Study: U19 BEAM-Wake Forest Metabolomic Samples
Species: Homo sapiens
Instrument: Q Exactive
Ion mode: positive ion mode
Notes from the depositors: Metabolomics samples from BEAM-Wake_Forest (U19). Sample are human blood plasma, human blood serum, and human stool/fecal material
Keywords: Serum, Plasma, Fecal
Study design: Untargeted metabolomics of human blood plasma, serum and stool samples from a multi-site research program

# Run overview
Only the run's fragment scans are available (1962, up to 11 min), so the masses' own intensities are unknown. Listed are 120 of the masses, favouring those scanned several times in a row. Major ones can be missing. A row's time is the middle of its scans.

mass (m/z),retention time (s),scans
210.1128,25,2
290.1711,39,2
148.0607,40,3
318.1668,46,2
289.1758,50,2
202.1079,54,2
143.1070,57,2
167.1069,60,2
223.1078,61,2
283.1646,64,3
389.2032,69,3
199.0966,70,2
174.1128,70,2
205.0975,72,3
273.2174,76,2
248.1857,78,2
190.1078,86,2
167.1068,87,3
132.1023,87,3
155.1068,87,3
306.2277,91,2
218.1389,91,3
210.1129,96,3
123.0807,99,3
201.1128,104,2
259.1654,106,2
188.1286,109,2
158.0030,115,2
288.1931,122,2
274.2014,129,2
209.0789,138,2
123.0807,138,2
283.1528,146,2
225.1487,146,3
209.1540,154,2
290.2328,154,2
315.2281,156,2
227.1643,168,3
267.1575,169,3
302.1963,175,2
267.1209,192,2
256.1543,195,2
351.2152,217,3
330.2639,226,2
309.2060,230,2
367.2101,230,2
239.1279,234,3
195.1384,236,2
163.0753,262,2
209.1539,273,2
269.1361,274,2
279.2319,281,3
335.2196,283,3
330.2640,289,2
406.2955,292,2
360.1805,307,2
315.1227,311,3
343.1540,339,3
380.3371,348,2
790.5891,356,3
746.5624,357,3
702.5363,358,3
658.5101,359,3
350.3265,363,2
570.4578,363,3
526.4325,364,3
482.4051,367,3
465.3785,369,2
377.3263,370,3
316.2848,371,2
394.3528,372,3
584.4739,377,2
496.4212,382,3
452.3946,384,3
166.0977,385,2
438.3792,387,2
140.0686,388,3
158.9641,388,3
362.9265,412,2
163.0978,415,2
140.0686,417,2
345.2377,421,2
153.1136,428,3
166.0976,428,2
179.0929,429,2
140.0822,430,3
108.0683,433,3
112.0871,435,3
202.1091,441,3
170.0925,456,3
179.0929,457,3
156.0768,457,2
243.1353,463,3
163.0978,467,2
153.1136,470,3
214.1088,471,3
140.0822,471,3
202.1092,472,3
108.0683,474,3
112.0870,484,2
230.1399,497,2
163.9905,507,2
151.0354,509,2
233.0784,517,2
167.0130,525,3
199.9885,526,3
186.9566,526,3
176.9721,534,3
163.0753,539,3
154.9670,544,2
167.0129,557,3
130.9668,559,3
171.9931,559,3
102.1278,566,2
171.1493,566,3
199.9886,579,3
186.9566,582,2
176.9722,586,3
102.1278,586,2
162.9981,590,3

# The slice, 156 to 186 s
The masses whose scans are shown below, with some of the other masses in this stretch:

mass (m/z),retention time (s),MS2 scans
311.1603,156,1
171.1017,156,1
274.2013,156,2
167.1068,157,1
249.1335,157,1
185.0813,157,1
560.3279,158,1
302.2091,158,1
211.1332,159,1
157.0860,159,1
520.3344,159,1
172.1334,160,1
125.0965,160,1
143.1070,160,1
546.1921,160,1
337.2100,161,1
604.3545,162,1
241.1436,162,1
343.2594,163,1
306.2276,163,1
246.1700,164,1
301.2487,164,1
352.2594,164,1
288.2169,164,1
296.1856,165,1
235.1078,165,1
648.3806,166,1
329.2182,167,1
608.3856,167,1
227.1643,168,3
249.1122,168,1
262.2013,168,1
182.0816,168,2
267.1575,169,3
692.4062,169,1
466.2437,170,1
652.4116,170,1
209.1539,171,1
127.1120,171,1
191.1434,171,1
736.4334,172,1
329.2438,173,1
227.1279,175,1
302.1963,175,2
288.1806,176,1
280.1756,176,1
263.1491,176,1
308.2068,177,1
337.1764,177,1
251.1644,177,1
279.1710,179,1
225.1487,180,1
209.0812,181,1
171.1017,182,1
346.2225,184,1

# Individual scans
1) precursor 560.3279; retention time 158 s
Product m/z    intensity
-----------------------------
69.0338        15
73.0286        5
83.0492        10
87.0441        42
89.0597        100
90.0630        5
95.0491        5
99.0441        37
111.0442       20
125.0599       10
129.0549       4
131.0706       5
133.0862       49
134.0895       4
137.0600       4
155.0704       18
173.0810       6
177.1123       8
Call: C24H50NO13+; most likely C24H46O13 as [M+NH4]+. No structure assigned. (p = 0.98).
Peak formulas, by exact mass:
m/z 69.0338 C4H5O+
m/z 73.0286 C3H5O2+
m/z 83.0492 C5H7O+
m/z 87.0441 C4H7O2+
m/z 89.0597 C4H9O2+
m/z 95.0491 C6H7O+
m/z 99.0441 C5H7O2+
m/z 111.0442 C6H7O2+
m/z 125.0599 C7H9O2+
m/z 129.0549 C6H9O3+
m/z 131.0706 C6H11O3+
m/z 133.0862 C6H13O3+
m/z 137.0600 C8H9O2+
m/z 155.0704 C8H11O3+
m/z 173.0810 C8H13O4+
m/z 177.1123 C8H17O4+

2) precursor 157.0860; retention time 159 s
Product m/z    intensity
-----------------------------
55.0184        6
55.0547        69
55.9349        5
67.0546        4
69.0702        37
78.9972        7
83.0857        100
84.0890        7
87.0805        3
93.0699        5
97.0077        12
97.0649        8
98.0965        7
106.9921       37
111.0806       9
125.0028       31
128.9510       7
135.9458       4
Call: C8H13O3+; most likely C8H12O3 as [M+H]+. No structure assigned. (p = 0.76).
Structure candidates, most likely first:
Suberic acid, O=C(O)CCCCCCC(=O)O as [M+H-H2O]+ 19%
4,4-dimethyloxepane-2,7-dione, CC1(C)CCC(=O)OC(=O)C1 as [M+H]+ 6%
3-ethyl-3-methyloxane-2,6-dione, CCC1(C)CCC(=O)OC1=O as [M+H]+ 5%
3,3-dimethyloxepane-2,7-dione, CC1(C)CCCC(=O)OC1=O as [M+H]+ 4%
oxonane-2,9-dione, O=C1CCCCCCC(=O)O1 as [M+H]+ 4%
none of these 62%
Peak formulas, by exact mass:
m/z 55.0184 C3H3O+
m/z 55.0547 C4H7+
m/z 69.0702 C5H9+ (C3H4O3 lost)
m/z 83.0857 C6H11+ (C2H2O3 lost)
m/z 93.0699 C7H9+ (CH2O2 + H2O lost)
m/z 97.0649 C6H9O+ (C2H4O2 lost)
m/z 111.0806 C7H11O+ (CH2O2 lost)

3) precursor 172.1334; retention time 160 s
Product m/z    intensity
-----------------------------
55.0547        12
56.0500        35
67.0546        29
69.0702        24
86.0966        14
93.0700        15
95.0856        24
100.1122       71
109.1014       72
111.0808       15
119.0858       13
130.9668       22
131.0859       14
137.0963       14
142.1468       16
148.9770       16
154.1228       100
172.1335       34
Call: Ion formula C9H18NO2+; adduct and structure open. (p = 0.97).
Peak formulas, by exact mass:
m/z 55.0547 C4H7+
m/z 56.0500 C3H6N+
m/z 67.0546 C5H7+
m/z 69.0702 C5H9+
m/z 86.0966 C5H12N+ (C4H6O2 lost)
m/z 93.0700 C7H9+
m/z 95.0856 C7H11+ (C2H7NO2 lost)
m/z 100.1122 C6H14N+ (C3H4O2 lost)
m/z 109.1014 C8H13+ (CH5NO2 lost)
m/z 111.0808 C7H11O+ (C2H7NO lost)
m/z 119.0858 C9H11+ (2 H2O + NH3 lost)
m/z 137.0963 C9H13O+ (H2O + NH3 lost)
m/z 154.1228 C9H16NO+ (H2O lost)
m/z 172.1335 precursor

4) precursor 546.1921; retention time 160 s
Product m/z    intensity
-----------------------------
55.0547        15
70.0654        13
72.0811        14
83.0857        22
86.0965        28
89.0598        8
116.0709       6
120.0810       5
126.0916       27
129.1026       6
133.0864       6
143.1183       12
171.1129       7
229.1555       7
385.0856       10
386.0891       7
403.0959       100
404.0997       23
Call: By mass alone: 171.1129 C8H15N2O2+, 143.1183 C7H15N2O+, 133.0864 C6H13O3+, 129.1026 C6H13N2O+, 126.0916 C7H12NO+, 116.0709 C5H10NO2+, 89.0598 C4H9O2+, 86.0965 C5H12N+, 83.0857 C6H11+, 72.0811 C4H10N+, 70.0654 C4H8N+, 55.0547 C4H7+. Often a marker: 86.0965 (leucine or isoleucine immonium); isomers are possible. No confident formula. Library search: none.

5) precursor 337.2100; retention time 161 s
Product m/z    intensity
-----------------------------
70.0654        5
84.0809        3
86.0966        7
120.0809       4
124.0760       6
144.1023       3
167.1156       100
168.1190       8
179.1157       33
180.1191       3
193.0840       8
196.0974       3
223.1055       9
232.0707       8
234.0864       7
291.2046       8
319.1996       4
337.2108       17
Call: Tentative composition C16H30N2NaO4+. This ion alone may not settle the call. (p = 0.76).
Peak formulas, by exact mass:
m/z 70.0654 C4H8N+
m/z 86.0966 C5H12N+
m/z 124.0760 C7H10NO+
m/z 167.1156 C7H16N2NaO+
m/z 179.1157 C8H16N2NaO+
m/z 193.0840 C9H14NaO3+
m/z 223.1055 C9H16N2NaO3+
m/z 291.2046 C15H28N2NaO2+ (CH2O2 lost)
m/z 319.1996 C16H28N2NaO3+ (H2O lost)
m/z 337.2108 precursor

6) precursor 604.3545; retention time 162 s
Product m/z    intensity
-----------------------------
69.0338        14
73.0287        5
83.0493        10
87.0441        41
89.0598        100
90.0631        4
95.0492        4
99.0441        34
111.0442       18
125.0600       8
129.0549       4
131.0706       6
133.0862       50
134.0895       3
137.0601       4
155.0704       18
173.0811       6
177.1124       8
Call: C26H54NO14+; most likely C26H50O14 as [M+NH4]+. No structure assigned. (p = 0.96).
Peak formulas, by exact mass:
m/z 69.0338 C4H5O+
m/z 73.0287 C3H5O2+
m/z 83.0493 C5H7O+
m/z 87.0441 C4H7O2+
m/z 89.0598 C4H9O2+
m/z 95.0492 C6H7O+
m/z 99.0441 C5H7O2+
m/z 111.0442 C6H7O2+
m/z 125.0600 C7H9O2+
m/z 129.0549 C6H9O3+
m/z 131.0706 C6H11O3+
m/z 133.0862 C6H13O3+
m/z 155.0704 C8H11O3+
m/z 173.0811 C8H13O4+
m/z 177.1124 C8H17O4+

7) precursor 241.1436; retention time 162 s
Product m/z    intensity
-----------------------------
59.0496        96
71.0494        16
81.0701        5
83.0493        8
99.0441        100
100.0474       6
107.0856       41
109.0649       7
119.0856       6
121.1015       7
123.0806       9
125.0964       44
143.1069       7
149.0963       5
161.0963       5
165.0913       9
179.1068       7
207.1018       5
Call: Ion formula C13H21O4+; adduct and structure open. (p = 0.99).
Peak formulas, by exact mass:
m/z 59.0496 C3H7O+
m/z 71.0494 C4H7O+
m/z 81.0701 C6H9+
m/z 83.0493 C5H7O+
m/z 99.0441 C5H7O2+
m/z 107.0856 C8H11+
m/z 109.0649 C7H9O+
m/z 119.0856 C9H11+
m/z 121.1015 C9H13+
m/z 123.0806 C8H11O+
m/z 125.0964 C8H13O+
m/z 143.1069 C8H15O2+ (C5H6O2 lost)
m/z 149.0963 C10H13O+ (C3H8O3 lost)
m/z 161.0963 C11H13O+
m/z 165.0913 C10H13O2+ (C3H8O2 lost)
m/z 179.1068 C11H15O2+ (C2H6O2 lost)
m/z 207.1018 C12H15O3+

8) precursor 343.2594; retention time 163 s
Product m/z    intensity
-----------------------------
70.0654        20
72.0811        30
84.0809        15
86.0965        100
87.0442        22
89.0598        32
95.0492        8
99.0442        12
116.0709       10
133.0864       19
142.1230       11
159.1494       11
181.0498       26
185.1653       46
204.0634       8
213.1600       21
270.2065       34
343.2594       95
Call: Tentative composition C18H35N2O4+. (p = 0.57).
Peak formulas, by exact mass:
m/z 70.0654 C4H8N+
m/z 72.0811 C4H10N+
m/z 84.0809 C5H10N+
m/z 86.0965 C5H12N+
m/z 87.0442 C4H7O2+
m/z 95.0492 C6H7O+
m/z 99.0442 C5H7O2+
m/z 116.0709 C5H10NO2+
m/z 142.1230 C8H16NO+
m/z 159.1494 C8H19N2O+
m/z 181.0498 C9H9O4+
m/z 185.1653 C10H21N2O+
m/z 213.1600 C11H21N2O2+
m/z 270.2065 C15H28NO3+ (C3H7NO lost)
m/z 343.2594 precursor

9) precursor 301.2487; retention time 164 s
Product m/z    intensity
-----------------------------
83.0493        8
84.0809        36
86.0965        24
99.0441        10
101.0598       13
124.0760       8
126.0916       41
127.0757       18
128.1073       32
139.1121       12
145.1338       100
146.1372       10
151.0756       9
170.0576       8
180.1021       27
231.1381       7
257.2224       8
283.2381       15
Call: Tentative composition C16H33N2O3+. (p = 0.61).
Peak formulas, by exact mass:
m/z 83.0493 C5H7O+
m/z 84.0809 C5H10N+
m/z 86.0965 C5H12N+
m/z 99.0441 C5H7O2+
m/z 101.0598 C5H9O2+
m/z 124.0760 C7H10NO+
m/z 126.0916 C7H12NO+
m/z 127.0757 C7H11O2+
m/z 128.1073 C7H14NO+
m/z 139.1121 C9H15O+
m/z 145.1338 C7H17N2O+
m/z 151.0756 C9H11O2+
m/z 257.2224 C14H29N2O2+ (C2H4O lost)
m/z 283.2381 C16H31N2O2+ (H2O lost)

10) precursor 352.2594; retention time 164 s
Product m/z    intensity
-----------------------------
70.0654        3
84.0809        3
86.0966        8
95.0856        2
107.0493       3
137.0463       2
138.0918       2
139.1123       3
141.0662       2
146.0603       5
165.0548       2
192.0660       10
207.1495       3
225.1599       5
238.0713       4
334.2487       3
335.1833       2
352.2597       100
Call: Tentative composition C19H34N3O3+. (p = 0.61).
Peak formulas, by exact mass:
m/z 70.0654 C4H8N+
m/z 84.0809 C5H10N+
m/z 86.0966 C5H12N+
m/z 95.0856 C7H11+
m/z 107.0493 C7H7O+
m/z 138.0918 C8H12NO+
m/z 139.1123 C9H15O+
m/z 141.0662 C6H9N2O2+
m/z 146.0603 C9H8NO+
m/z 165.0548 C9H9O3+
m/z 192.0660 C10H10NO3+
m/z 207.1495 C12H19N2O+
m/z 225.1599 C12H21N2O2+
m/z 334.2487 C19H32N3O2+ (H2O lost)
m/z 352.2597 precursor

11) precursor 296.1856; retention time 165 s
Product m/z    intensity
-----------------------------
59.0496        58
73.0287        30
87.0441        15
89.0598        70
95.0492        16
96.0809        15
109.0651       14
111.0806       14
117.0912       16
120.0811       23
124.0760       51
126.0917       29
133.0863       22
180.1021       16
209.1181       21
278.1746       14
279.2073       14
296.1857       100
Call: Ion formula C16H26NO4+; adduct and structure open. (p = 0.98).
Peak formulas, by exact mass:
m/z 59.0496 C3H7O+
m/z 73.0287 C3H5O2+
m/z 87.0441 C4H7O2+
m/z 95.0492 C6H7O+
m/z 96.0809 C6H10N+
m/z 109.0651 C7H9O+
m/z 111.0806 C7H11O+
m/z 117.0912 C6H13O2+
m/z 120.0811 C8H10N+
m/z 124.0760 C7H10NO+
m/z 126.0917 C7H12NO+
m/z 180.1021 C10H14NO2+
m/z 209.1181 C12H17O3+ (C4H9NO lost)
m/z 278.1746 C16H24NO3+ (H2O lost)
m/z 296.1857 precursor

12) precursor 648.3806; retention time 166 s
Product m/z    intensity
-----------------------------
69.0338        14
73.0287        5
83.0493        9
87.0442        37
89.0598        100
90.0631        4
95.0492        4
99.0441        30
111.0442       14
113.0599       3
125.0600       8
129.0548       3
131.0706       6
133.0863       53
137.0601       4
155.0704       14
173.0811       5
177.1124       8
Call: C28H58NO15+; most likely C28H54O15 as [M+NH4]+. No structure assigned. (p = 0.95).
Structure candidates for C28H54O15 [M+NH4]+, most likely first:
OCCOCCOCCOCCOCCOCCOC1COC2C(OCCOCCOCCOCCOCCO)COC12 (in silico) 14%
none of these 86%
Peak formulas, by exact mass:
m/z 69.0338 C4H5O+
m/z 73.0287 C3H5O2+
m/z 83.0493 C5H7O+
m/z 87.0442 C4H7O2+
m/z 89.0598 C4H9O2+
m/z 99.0441 C5H7O2+
m/z 111.0442 C6H7O2+
m/z 125.0600 C7H9O2+
m/z 131.0706 C6H11O3+
m/z 133.0863 C6H13O3+
m/z 137.0601 C8H9O2+
m/z 155.0704 C8H11O3+
m/z 173.0811 C8H13O4+
m/z 177.1124 C8H17O4+

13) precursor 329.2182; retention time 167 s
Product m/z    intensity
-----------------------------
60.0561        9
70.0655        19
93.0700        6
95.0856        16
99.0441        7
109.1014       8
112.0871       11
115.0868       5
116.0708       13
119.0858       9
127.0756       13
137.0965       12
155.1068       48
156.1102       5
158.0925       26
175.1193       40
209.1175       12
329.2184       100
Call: C15H29N4O4+; most likely C15H28N4O4 as [M+H]+. No structure assigned. (p = 0.96). Class: Carboxylic acids and derivatives.
Peak formulas, by exact mass:
m/z 70.0655 C4H8N+
m/z 93.0700 C7H9+
m/z 95.0856 C7H11+
m/z 99.0441 C5H7O2+
m/z 109.1014 C8H13+
m/z 112.0871 C5H10N3+
m/z 115.0868 C5H11N2O+
m/z 116.0708 C5H10NO2+
m/z 119.0858 C9H11+
m/z 127.0756 C7H11O2+
m/z 137.0965 C9H13O+
m/z 155.1068 C9H15O2+
m/z 158.0925 C6H12N3O2+
m/z 175.1193 C6H15N4O2+
m/z 209.1175 C12H17O3+
m/z 329.2184 precursor

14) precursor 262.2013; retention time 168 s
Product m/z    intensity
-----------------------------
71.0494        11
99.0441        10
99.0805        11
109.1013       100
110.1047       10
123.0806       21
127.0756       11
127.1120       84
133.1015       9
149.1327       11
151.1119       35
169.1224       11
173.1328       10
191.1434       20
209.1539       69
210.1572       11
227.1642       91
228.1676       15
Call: C13H28NO4+; most likely C13H24O4 as [M+NH4]+. No structure assigned. (p = 0.99).
Structure candidates for C13H24O4 [M+NH4]+, most likely first:
CC(=O)CCC(O)C1(C)CCC(C(C)(C)O)O1 11%
none of these 89%
Peak formulas, by exact mass:
m/z 71.0494 C4H7O+
m/z 99.0441 C5H7O2+
m/z 99.0805 C6H11O+
m/z 109.1013 C8H13+
m/z 123.0806 C8H11O+
m/z 127.0756 C7H11O2+
m/z 127.1120 C8H15O+
m/z 133.1015 C10H13+
m/z 149.1327 C11H17+
m/z 151.1119 C10H15O+
m/z 169.1224 C10H17O2+
m/z 173.1328 C13H17+
m/z 191.1434 C13H19O+
m/z 209.1539 C13H21O2+ (2 H2O + NH3 lost)
m/z 227.1642 C13H23O3+ (H2O + NH3 lost)

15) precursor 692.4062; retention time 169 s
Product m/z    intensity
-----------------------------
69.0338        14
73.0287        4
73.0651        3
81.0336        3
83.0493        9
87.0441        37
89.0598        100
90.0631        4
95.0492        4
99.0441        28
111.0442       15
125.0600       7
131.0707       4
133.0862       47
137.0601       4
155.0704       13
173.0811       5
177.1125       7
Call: C30H62NO16+; most likely C30H58O16 as [M+NH4]+. No structure assigned. (p = 0.97).
Peak formulas, by exact mass:
m/z 69.0338 C4H5O+
m/z 73.0287 C3H5O2+
m/z 83.0493 C5H7O+
m/z 87.0441 C4H7O2+
m/z 89.0598 C4H9O2+
m/z 99.0441 C5H7O2+
m/z 111.0442 C6H7O2+
m/z 125.0600 C7H9O2+
m/z 131.0707 C6H11O3+
m/z 133.0862 C6H13O3+
m/z 137.0601 C8H9O2+
m/z 155.0704 C8H11O3+
m/z 173.0811 C8H13O4+
m/z 177.1125 C8H17O4+

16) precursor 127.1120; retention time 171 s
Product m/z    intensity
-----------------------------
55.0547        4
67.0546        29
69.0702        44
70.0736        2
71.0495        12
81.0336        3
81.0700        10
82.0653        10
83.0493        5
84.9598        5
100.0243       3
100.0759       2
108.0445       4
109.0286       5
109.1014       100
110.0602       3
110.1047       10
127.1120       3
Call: Ion formula C8H15O+; adduct and structure open. (p = 1.00).
Structure candidates for C8H14O [M+H]+, most likely first:
sulcatone, CC(=O)CCC=C(C)C 17%
5-Octen-2-one, CCC=CCCC(C)=O 5%
5-Methyl-5-hepten-2-one, CC=C(C)CCC(C)=O 5%
none of these 73%
Peak formulas, by exact mass:
m/z 67.0546 C5H7+ (C3H8O lost)
m/z 69.0702 C5H9+ (C3H6O lost)
m/z 71.0495 C4H7O+ (C4H8 lost)
m/z 81.0700 C6H9+ (C2H6O lost)
m/z 83.0493 C5H7O+ (C3H8 lost)
m/z 109.1014 C8H13+ (H2O lost)
m/z 127.1120 precursor

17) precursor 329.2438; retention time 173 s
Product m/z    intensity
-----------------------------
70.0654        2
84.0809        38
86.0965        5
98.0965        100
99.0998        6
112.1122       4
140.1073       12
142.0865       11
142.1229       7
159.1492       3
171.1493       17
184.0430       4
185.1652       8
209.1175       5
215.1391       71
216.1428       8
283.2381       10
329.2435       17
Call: Tentative composition C17H33N2O4+. (p = 0.54).
Peak formulas, by exact mass:
m/z 84.0809 C5H10N+
m/z 86.0965 C5H12N+
m/z 98.0965 C6H12N+
m/z 112.1122 C7H14N+
m/z 140.1073 C8H14NO+
m/z 142.0865 C7H12NO2+
m/z 142.1229 C8H16NO+
m/z 171.1493 C9H19N2O+
m/z 185.1652 C10H21N2O+
m/z 215.1391 C10H19N2O3+
m/z 283.2381 C16H31N2O2+ (CH2O2 lost)
m/z 329.2435 precursor

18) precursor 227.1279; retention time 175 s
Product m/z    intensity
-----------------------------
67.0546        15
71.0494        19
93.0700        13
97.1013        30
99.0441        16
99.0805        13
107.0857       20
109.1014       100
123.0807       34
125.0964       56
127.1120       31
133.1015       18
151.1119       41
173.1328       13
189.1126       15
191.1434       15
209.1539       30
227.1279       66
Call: Ion formula C12H19O4+; adduct and structure open. (p = 1.00).
Peak formulas, by exact mass:
m/z 67.0546 C5H7+
m/z 71.0494 C4H7O+
m/z 93.0700 C7H9+
m/z 97.1013 C7H13+
m/z 99.0441 C5H7O2+
m/z 99.0805 C6H11O+
m/z 107.0857 C8H11+
m/z 109.1014 C8H13+
m/z 123.0807 C8H11O+
m/z 125.0964 C8H13O+
m/z 127.1120 C8H15O+
m/z 133.1015 C10H13+ (C2H6O4 lost)
m/z 151.1119 C10H15O+ (C2H4O3 lost)
m/z 189.1126 C9H17O4+ (C3H2 lost)
m/z 227.1279 precursor

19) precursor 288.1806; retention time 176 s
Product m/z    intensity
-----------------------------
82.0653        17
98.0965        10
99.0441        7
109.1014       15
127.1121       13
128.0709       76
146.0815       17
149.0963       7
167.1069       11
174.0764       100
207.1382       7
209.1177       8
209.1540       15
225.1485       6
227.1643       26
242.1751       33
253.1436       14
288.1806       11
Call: C14H26NO5+; most likely C14H25NO5 as [M+H]+. No structure assigned. (p = 0.96). Class: Carboxylic acids and derivatives.
Peak formulas, by exact mass:
m/z 82.0653 C5H8N+
m/z 98.0965 C6H12N+
m/z 99.0441 C5H7O2+
m/z 109.1014 C8H13+
m/z 127.1121 C8H15O+
m/z 128.0709 C6H10NO2+
m/z 146.0815 C6H12NO3+
m/z 149.0963 C10H13O+
m/z 167.1069 C10H15O2+
m/z 174.0764 C7H12NO4+
m/z 207.1382 C13H19O2+
m/z 209.1177 C12H17O3+
m/z 209.1540 C13H21O2+ (CH5NO3 lost)
m/z 225.1485 C13H21O3+ (CH5NO2 lost)
m/z 227.1643 C13H23O3+ (CH3NO2 lost)
m/z 242.1751 C13H24NO3+ (CH2O2 lost)
m/z 253.1436 C14H21O4+ (H2O + NH3 lost)
m/z 288.1806 precursor

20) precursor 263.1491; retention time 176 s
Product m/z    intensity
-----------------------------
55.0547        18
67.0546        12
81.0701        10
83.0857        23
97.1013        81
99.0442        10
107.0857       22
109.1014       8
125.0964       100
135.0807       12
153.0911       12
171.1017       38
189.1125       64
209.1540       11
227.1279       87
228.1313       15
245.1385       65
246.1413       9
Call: C12H22O6, [M+H]+: MG 9:1;O2 or an isomer (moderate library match).
Peak formulas, by exact mass:
m/z 55.0547 C4H7+
m/z 67.0546 C5H7+
m/z 81.0701 C6H9+
m/z 83.0857 C6H11+
m/z 97.1013 C7H13+
m/z 107.0857 C8H11+
m/z 109.1014 C8H13+
m/z 125.0964 C8H13O+
m/z 135.0807 C9H11O+
m/z 153.0911 C9H13O2+
m/z 171.1017 C9H15O3+ (C3H8O3 lost)
m/z 189.1125 C9H17O4+ (C3H6O2 lost)
m/z 227.1279 C12H19O4+ (2 H2O lost)
m/z 245.1385 C12H21O5+ (H2O lost)

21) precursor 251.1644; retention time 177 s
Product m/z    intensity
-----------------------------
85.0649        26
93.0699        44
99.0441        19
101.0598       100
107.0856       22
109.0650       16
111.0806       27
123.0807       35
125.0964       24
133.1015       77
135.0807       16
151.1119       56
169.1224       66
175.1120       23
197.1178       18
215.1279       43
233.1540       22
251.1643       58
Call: Ion formula C15H23O3+; adduct and structure open. (p = 1.00).
Peak formulas, by exact mass:
m/z 85.0649 C5H9O+
m/z 93.0699 C7H9+
m/z 99.0441 C5H7O2+
m/z 101.0598 C5H9O2+
m/z 107.0856 C8H11+
m/z 109.0650 C7H9O+
m/z 111.0806 C7H11O+
m/z 123.0807 C8H11O+
m/z 125.0964 C8H13O+
m/z 133.1015 C10H13+
m/z 135.0807 C9H11O+
m/z 151.1119 C10H15O+
m/z 169.1224 C10H17O2+ (C5H6O lost)
m/z 175.1120 C12H15O+ (C3H8O2 lost)
m/z 197.1178 C11H17O3+ (C4H6 lost)
m/z 233.1540 C15H21O2+ (H2O lost)
m/z 251.1643 precursor

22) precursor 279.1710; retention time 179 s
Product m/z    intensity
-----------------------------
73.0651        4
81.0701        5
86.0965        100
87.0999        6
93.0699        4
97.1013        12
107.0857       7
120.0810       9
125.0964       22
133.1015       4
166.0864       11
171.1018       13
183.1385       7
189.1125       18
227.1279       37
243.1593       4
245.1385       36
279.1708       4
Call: C15H23N2O3+; most likely C15H22N2O3 as [M+H]+. No structure assigned. (p = 0.95). Class: Carboxylic acids and derivatives.
Structure candidates for C15H22N2O3 [M+H]+, most likely first:
H-Leu-Phe-OH, CC(C)CC(N)C(=O)NC(Cc1ccccc1)C(=O)O 6%
H-Ile-Phe, CCC(C)C(N)C(=O)NC(Cc1ccccc1)C(=O)O 4%
none of these 90%
Peak formulas, by exact mass:
m/z 81.0701 C6H9+
m/z 86.0965 C5H12N+
m/z 97.1013 C7H13+
m/z 107.0857 C8H11+
m/z 120.0810 C8H10N+
m/z 125.0964 C8H13O+
m/z 166.0864 C9H12NO2+
m/z 171.1018 C9H15O3+
m/z 183.1385 C11H19O2+ (C4H4N2O lost)
m/z 279.1708 precursor

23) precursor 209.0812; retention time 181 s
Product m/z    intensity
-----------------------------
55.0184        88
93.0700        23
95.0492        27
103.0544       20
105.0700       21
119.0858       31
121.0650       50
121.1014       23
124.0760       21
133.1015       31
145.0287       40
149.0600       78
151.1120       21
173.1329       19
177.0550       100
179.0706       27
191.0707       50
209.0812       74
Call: Ion formula C11H13O4+; adduct and structure open. (p = 1.00).
Peak formulas, by exact mass:
m/z 55.0184 C3H3O+
m/z 93.0700 C7H9+
m/z 95.0492 C6H7O+
m/z 103.0544 C8H7+
m/z 105.0700 C8H9+
m/z 119.0858 C9H11+ (C2H2O4 lost)
m/z 121.0650 C8H9O+ (C3H4O3 lost)
m/z 121.1014 C9H13+ (C2O4 lost)
m/z 145.0287 C9H5O2+
m/z 149.0600 C9H9O2+ (C2H4O2 lost)
m/z 177.0550 C10H9O3+ (CH4O lost)
m/z 179.0706 C10H11O3+ (CH2O lost)
m/z 191.0707 C11H11O3+ (H2O lost)
m/z 209.0812 precursor

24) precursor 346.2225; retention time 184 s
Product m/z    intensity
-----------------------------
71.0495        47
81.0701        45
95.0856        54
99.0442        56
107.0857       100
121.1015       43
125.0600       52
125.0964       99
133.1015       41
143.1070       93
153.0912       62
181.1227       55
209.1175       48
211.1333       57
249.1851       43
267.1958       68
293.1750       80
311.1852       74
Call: C17H32NO6+; most likely C17H28O6 as [M+NH4]+. No structure assigned. (p = 0.93).
Peak formulas, by exact mass:
m/z 71.0495 C4H7O+
m/z 81.0701 C6H9+
m/z 95.0856 C7H11+
m/z 99.0442 C5H7O2+
m/z 107.0857 C8H11+
m/z 121.1015 C9H13+
m/z 125.0600 C7H9O2+
m/z 125.0964 C8H13O+
m/z 133.1015 C10H13+
m/z 143.1070 C8H15O2+
m/z 153.0912 C9H13O2+
m/z 181.1227 C11H17O2+
m/z 211.1333 C12H19O3+
m/z 249.1851 C16H25O2+
m/z 267.1958 C16H27O3+ (CH5NO3 lost)
m/z 293.1750 C17H25O4+ (2 H2O + NH3 lost)
m/z 311.1852 C17H27O5+ (H2O + NH3 lost)

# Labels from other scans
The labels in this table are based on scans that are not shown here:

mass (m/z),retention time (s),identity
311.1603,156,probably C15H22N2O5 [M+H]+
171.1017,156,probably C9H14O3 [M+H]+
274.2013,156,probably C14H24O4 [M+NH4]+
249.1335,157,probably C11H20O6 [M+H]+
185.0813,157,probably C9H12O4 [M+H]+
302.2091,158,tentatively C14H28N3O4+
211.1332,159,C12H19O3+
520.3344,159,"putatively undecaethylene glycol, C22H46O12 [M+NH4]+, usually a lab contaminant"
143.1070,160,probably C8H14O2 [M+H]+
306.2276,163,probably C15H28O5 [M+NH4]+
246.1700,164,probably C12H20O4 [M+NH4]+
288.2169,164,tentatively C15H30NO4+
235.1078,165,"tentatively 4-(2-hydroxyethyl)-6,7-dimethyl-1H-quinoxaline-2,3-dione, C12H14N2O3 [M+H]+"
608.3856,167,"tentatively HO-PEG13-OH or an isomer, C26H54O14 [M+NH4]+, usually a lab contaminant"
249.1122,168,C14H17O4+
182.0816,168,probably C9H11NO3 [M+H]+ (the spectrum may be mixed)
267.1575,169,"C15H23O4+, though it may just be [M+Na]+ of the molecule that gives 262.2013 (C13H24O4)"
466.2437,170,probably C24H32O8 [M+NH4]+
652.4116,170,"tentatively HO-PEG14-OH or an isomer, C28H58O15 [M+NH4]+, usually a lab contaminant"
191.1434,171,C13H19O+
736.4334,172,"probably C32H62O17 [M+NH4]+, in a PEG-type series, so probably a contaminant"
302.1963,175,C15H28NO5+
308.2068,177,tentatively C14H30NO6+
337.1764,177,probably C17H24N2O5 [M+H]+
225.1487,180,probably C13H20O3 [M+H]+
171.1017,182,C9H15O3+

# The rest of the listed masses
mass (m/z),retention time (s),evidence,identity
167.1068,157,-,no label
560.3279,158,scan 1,"probably C24H46O13 [M+NH4]+, in a PEG-type series, so probably a contaminant"
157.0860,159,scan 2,probably C8H12O3 [M+H]+
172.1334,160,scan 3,C9H18NO2+
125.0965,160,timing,probably [M+H-H2O]+ of the molecule that gives 143.1070 (C8H14O2)
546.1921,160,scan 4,no label
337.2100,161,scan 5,tentatively C16H30N2NaO4+
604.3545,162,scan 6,"probably C26H50O14 [M+NH4]+, in a PEG-type series, so probably a contaminant"
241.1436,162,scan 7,C13H21O4+
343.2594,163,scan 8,tentatively C18H35N2O4+
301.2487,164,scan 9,tentatively C16H33N2O3+
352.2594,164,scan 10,tentatively C19H34N3O3+
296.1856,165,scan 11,C16H26NO4+
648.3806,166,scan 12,"probably C28H54O15 [M+NH4]+, in a PEG-type series, so probably a contaminant"
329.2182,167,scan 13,probably C15H28N4O4 [M+H]+
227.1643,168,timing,probably [M+H-H2O]+ of the molecule that gives 262.2013 (C13H24O4)
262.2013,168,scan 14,probably C13H24O4 [M+NH4]+
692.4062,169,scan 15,"probably C30H58O16 [M+NH4]+, in a PEG-type series, so probably a contaminant"
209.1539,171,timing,probably [M+H-2H2O]+ of the molecule that gives 262.2013 (C13H24O4)
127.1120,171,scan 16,C8H15O+
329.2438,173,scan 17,tentatively C17H33N2O4+
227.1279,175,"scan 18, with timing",probably [M+H-2H2O]+ of the molecule that gives 263.1491 (tentatively MG 9:1;O2 or an isomer)
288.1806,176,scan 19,probably C14H25NO5 [M+H]+
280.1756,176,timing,probably [M+NH4]+ of the molecule that gives 263.1491 (tentatively MG 9:1;O2 or an isomer)
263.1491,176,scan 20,"tentatively MG 9:1;O2 or an isomer, C12H22O6 [M+H]+"
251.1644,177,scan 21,C15H23O3+
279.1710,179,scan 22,probably C15H22N2O3 [M+H]+
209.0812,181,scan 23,C11H13O4+
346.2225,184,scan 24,probably C17H28O6 [M+NH4]+

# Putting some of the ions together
- At 160 s, 2 masses probably come from one molecule, C8H14O2: 143.1070 [M+H]+ and 125.0965 [M+H-H2O]+.
- At 168 s, 3 masses probably come from one molecule, C13H24O4: 262.2013 [M+NH4]+, 227.1643 [M+H-H2O]+ and 209.1539 [M+H-2H2O]+.
- At 176 s, 3 masses probably come from one molecule, tentatively MG 9:1;O2 or an isomer (C12H22O6): 263.1491 [M+H]+, 280.1756 [M+NH4]+ and 227.1279 [M+H-2H2O]+.